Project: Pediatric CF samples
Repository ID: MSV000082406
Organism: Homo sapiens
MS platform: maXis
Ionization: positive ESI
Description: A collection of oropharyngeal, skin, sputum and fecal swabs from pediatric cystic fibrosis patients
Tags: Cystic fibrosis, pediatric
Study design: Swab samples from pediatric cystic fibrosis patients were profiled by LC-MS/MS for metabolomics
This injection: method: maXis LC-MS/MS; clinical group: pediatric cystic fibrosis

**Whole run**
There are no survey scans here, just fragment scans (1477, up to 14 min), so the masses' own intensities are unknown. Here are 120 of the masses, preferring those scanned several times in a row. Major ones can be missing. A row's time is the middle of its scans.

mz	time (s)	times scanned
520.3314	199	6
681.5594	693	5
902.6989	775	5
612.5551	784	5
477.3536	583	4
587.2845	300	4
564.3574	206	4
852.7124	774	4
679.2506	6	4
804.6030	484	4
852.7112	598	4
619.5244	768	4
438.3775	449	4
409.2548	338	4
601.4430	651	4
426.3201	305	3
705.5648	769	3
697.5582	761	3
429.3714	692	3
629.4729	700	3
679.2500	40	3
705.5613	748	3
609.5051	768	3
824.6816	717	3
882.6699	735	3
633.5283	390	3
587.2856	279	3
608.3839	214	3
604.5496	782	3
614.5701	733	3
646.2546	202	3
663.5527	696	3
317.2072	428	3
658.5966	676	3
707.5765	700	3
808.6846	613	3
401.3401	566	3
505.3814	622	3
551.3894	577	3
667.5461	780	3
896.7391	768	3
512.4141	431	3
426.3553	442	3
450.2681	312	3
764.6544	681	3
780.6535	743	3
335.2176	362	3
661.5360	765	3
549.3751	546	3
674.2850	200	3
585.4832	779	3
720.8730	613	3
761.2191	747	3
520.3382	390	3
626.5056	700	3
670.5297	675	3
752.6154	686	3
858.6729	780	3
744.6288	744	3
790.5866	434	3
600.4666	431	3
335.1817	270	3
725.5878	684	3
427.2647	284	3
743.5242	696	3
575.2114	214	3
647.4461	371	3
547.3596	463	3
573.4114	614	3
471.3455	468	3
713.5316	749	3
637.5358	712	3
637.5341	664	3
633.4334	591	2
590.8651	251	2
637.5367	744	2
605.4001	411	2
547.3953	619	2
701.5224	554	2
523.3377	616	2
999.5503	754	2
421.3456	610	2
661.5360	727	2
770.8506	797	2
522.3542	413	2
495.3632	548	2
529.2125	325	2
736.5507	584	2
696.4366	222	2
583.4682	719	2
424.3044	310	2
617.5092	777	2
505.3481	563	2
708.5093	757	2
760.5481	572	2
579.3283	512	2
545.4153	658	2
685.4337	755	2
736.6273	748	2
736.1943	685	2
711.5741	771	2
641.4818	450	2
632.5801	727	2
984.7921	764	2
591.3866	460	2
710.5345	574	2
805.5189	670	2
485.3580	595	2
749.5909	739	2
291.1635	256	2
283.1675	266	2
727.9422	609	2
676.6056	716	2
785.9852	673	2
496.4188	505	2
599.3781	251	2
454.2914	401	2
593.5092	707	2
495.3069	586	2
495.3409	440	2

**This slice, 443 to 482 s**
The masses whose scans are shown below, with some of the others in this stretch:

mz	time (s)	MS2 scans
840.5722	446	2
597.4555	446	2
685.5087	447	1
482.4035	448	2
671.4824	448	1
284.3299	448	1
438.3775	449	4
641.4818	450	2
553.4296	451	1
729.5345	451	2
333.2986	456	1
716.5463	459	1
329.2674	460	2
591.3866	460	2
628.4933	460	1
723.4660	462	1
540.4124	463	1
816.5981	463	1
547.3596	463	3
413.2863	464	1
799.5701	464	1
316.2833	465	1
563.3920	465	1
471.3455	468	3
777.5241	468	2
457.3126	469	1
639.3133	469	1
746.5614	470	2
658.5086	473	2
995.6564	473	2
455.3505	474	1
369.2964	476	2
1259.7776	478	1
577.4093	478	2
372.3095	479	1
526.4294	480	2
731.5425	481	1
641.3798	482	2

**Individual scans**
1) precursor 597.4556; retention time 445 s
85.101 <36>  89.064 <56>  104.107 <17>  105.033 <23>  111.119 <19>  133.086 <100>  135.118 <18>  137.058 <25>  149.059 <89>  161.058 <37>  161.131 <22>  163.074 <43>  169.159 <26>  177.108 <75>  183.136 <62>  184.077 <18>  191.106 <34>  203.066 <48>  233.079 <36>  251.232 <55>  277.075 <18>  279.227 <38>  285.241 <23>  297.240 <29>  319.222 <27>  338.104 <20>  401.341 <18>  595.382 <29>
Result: Tentative composition C31H65O10+. This scan alone may not settle the call.

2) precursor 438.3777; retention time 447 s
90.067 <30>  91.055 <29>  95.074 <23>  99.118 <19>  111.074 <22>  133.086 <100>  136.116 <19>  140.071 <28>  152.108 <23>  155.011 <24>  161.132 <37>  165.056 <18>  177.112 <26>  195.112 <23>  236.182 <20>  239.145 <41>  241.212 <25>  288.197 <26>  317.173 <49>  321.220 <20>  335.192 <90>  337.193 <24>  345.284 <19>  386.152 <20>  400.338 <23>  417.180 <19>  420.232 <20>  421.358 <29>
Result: Tentative composition C23H52NO6+. This scan alone may not settle the call. Much of the strong signal is not assigned to this ion.

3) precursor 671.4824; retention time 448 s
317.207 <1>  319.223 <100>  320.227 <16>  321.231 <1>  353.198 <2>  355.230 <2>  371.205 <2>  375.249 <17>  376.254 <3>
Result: Tentative composition C39H68NaO7+.
Assigned peaks: m/z 319.223 C18H32NaO3+; m/z 375.249 C21H36NaO4+

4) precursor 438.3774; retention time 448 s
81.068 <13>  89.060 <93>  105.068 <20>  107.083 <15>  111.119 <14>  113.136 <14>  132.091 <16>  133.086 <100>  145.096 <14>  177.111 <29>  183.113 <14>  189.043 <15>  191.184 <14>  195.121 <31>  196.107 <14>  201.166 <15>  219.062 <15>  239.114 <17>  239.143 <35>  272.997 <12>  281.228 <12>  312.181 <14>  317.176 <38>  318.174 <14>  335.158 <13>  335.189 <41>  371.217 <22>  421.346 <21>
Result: C23H52NO6+; most likely C23H48O6 as [M+NH4]+. No structure assigned. Much of the strong signal is not assigned to this ion.

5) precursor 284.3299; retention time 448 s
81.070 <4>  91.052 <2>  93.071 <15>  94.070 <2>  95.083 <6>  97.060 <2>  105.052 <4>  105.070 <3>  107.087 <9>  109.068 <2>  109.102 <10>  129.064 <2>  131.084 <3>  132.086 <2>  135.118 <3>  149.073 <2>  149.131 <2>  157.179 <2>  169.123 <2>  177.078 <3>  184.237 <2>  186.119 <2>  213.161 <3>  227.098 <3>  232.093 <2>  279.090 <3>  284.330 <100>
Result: Tentative composition C19H42N+.

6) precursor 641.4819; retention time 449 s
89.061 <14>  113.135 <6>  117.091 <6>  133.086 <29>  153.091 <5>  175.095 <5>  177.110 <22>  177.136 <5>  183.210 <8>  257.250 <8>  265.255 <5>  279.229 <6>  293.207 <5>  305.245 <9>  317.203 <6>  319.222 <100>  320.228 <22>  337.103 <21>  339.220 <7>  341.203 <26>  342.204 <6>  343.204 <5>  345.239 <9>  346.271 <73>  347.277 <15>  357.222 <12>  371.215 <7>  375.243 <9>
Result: Tentative composition C33H69O11+. This scan alone may not settle the call. Much of the strong signal is not assigned to this ion.

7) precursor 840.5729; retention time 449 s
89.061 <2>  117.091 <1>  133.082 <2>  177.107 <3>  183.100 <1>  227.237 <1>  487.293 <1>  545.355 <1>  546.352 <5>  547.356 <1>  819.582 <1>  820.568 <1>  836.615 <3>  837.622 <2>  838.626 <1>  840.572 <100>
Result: Neutral losses: HF to 820.568. Fragments with one fitting formula: 117.091 C6H13O2+.

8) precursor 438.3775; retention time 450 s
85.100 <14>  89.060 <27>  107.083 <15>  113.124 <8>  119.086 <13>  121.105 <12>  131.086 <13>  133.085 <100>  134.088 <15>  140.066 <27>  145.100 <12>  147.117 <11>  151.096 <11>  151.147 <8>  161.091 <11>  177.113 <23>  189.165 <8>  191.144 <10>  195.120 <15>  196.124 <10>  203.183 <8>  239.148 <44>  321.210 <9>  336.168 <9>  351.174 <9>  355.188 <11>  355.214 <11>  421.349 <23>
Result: Tentative composition C23H52NO6+. Class: Organooxygen compounds.
Assigned peaks: m/z 119.086 C9H11+; m/z 131.086 C10H11+; m/z 147.117 C11H15+; m/z 151.096 C6H15O4+; m/z 151.147 C11H19+; m/z 191.144 C13H19O+; m/z 239.148 C10H23O6+
Structure candidates for C23H48O6 [M+NH4]+, most likely first: 2-[2-[2-[2-(2-tridecoxyethoxy)ethoxy]ethoxy]ethoxy]ethanol, CCCCCCCCCCCCCOCCOCCOCCOCCOCCO: 0.38; other: 0.62

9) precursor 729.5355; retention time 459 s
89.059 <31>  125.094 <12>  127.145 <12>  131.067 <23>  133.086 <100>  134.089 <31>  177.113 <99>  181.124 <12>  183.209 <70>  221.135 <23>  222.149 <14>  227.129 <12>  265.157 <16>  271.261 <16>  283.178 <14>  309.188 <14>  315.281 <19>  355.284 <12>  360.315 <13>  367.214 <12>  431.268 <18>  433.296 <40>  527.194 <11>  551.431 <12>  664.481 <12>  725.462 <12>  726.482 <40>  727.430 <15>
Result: Tentative composition C37H77O13+. This scan alone may not settle the call.

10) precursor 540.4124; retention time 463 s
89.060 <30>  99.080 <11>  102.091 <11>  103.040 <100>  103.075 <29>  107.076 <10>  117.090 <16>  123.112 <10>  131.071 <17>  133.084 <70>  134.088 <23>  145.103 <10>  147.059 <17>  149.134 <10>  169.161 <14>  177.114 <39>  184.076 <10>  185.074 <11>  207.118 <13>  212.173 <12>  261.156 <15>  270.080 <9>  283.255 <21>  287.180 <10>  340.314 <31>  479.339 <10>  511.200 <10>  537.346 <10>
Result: Fragments with one fitting formula: 102.091 C5H12NO+, 89.060 C4H9O2+. Possible markers: 89.060 (polyethylene glycol unit).

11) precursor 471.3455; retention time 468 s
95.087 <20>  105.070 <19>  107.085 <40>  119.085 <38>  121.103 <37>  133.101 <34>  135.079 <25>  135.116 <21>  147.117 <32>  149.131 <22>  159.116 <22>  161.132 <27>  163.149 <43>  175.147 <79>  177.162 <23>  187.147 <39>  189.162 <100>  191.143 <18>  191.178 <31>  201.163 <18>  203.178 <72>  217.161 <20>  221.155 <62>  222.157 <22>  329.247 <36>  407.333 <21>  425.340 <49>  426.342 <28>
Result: Ion formula C30H47O4+; adduct and structure open. This scan alone may not settle the call.

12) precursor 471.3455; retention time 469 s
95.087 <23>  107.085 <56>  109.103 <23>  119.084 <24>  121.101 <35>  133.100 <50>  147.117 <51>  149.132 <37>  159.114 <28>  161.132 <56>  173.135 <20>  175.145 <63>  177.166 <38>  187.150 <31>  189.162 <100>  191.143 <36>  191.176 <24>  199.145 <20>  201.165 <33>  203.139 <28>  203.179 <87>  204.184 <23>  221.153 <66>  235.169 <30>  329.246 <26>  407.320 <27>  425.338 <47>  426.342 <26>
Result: C30H47O4+; most likely C30H46O4 as [M+H]+. No structure assigned.

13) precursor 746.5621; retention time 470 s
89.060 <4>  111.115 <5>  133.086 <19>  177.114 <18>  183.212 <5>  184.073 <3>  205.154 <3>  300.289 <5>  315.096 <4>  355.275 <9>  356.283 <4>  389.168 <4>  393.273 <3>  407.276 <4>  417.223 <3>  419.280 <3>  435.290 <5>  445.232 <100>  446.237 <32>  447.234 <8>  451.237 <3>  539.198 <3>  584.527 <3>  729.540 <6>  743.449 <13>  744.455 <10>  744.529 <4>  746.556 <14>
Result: Tentative composition C37H80NO13+. Much of the strong signal is not assigned to this ion.

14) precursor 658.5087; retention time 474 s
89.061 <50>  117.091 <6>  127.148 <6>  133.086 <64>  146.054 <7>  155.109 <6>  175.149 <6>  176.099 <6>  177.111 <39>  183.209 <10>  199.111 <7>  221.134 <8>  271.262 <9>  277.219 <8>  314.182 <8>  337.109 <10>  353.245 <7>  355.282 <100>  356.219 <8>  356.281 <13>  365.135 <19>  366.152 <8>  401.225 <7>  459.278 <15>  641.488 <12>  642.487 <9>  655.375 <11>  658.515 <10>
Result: C33H72NO11+; most likely C33H68O11 as [M+NH4]+. No structure assigned.
Assigned peaks: m/z 117.091 C6H13O2+; m/z 127.148 C9H19+; m/z 133.086 C6H13O3+; m/z 177.111 C8H17O4+; m/z 199.111 C14H15O+; m/z 271.262 C17H35O2+; m/z 314.182 C12H28NO8+; m/z 355.282 C21H39O4+; m/z 459.278 C20H43O11+; m/z 658.515 precursor
Structure candidates for C33H68O11 [M+NH4]+, most likely first: C13-Alcohol-10-ethoxylate, CCCCCCCCCCCCCOCCOCCOCCOCCOCCOCCOCCOCCOCCOCCO: 0.14; other: 0.86

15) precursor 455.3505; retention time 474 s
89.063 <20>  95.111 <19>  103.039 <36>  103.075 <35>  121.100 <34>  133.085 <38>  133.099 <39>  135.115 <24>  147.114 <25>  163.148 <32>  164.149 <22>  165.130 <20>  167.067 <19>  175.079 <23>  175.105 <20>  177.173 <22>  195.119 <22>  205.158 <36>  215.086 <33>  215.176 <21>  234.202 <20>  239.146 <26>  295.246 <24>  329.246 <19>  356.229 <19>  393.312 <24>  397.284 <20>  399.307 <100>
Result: Tentative composition C30H47O3+. Much of the strong signal is not assigned to this ion.

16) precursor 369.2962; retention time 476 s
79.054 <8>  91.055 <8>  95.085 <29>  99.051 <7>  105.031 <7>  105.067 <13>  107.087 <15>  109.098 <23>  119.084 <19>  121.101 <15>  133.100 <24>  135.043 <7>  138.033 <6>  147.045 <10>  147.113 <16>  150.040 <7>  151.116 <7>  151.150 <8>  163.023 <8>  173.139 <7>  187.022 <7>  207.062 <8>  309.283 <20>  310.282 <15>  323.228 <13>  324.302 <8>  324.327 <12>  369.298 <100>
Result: Fragments with one fitting formula: 173.139 C7H17N4O+, 121.101 C9H13+, 95.085 C7H11+, 79.054 C6H7+.

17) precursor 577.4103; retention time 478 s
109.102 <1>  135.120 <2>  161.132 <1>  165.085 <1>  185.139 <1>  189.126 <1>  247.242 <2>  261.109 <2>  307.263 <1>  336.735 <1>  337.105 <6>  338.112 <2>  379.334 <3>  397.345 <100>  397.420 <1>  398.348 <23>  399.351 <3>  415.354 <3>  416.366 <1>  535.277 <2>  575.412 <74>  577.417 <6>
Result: Tentative composition C34H57O7+. This scan alone may not settle the call.
Assigned peaks: m/z 397.345 C28H45O+
Structure candidates for C34H56O7 [M+H]+, most likely first: CC1CCC2(CC3CC4C5CCC6CC(OC7OC(CO)C(O)C(O)C7O)CCC6(C)C5CCC4(C)C3C2C)OC1: 0.11; CC(C)C(C)CCC(C)C1CCC2C3CC=C4CC(OC5OC(CO)C(O)C(O)C5O)CCC4(C)C3C(=O)CC12C: 0.08; other: 0.81

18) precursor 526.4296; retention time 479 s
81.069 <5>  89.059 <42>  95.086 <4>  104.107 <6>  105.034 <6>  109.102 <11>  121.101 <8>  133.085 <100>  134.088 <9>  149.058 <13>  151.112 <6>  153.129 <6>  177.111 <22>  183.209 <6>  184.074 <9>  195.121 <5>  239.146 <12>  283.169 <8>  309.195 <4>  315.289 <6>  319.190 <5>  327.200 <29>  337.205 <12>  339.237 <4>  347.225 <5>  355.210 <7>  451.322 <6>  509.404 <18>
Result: Tentative composition C27H60NO8+. Class: Organooxygen compounds.
Assigned peaks: m/z 81.069 C6H9+; m/z 95.086 C7H11+; m/z 105.034 C7H5O+; m/z 109.102 C8H13+; m/z 121.101 C9H13+; m/z 151.112 C10H15O+; m/z 327.200 C14H31O8+; m/z 339.237 C16H35O7+; m/z 509.404 C27H57O8+ (NH3 lost)

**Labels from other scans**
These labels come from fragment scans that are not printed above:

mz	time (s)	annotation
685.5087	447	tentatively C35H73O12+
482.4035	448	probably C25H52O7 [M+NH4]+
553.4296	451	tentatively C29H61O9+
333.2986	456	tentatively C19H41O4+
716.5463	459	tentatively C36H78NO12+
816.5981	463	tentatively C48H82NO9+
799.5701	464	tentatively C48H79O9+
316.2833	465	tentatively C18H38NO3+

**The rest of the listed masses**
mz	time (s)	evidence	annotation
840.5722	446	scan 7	unassigned
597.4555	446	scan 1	tentatively C31H65O10+
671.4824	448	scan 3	tentatively C39H68NaO7+
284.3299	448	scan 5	tentatively C19H42N+
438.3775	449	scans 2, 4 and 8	probably C23H48O6 [M+NH4]+ (the spectrum may be mixed)
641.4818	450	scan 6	tentatively C33H69O11+ (the spectrum may be mixed)
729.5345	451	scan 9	tentatively C37H77O13+
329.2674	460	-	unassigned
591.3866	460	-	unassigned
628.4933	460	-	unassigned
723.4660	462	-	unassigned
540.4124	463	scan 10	unassigned
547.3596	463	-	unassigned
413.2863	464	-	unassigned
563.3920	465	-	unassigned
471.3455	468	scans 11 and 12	probably C30H46O4 [M+H]+
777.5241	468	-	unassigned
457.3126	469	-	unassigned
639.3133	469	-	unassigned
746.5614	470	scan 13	tentatively C37H80NO13+ (the spectrum may be mixed), in a PEG-type series, so probably a contaminant
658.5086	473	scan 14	probably C33H68O11 [M+NH4]+, in a PEG-type series, so probably a contaminant
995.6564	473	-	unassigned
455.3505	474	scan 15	tentatively C30H47O3+ (the spectrum may be mixed)
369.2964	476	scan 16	unassigned
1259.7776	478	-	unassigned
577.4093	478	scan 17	tentatively C34H57O7+
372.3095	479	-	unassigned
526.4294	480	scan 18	tentatively C27H60NO8+, in a PEG-type series, so probably a contaminant
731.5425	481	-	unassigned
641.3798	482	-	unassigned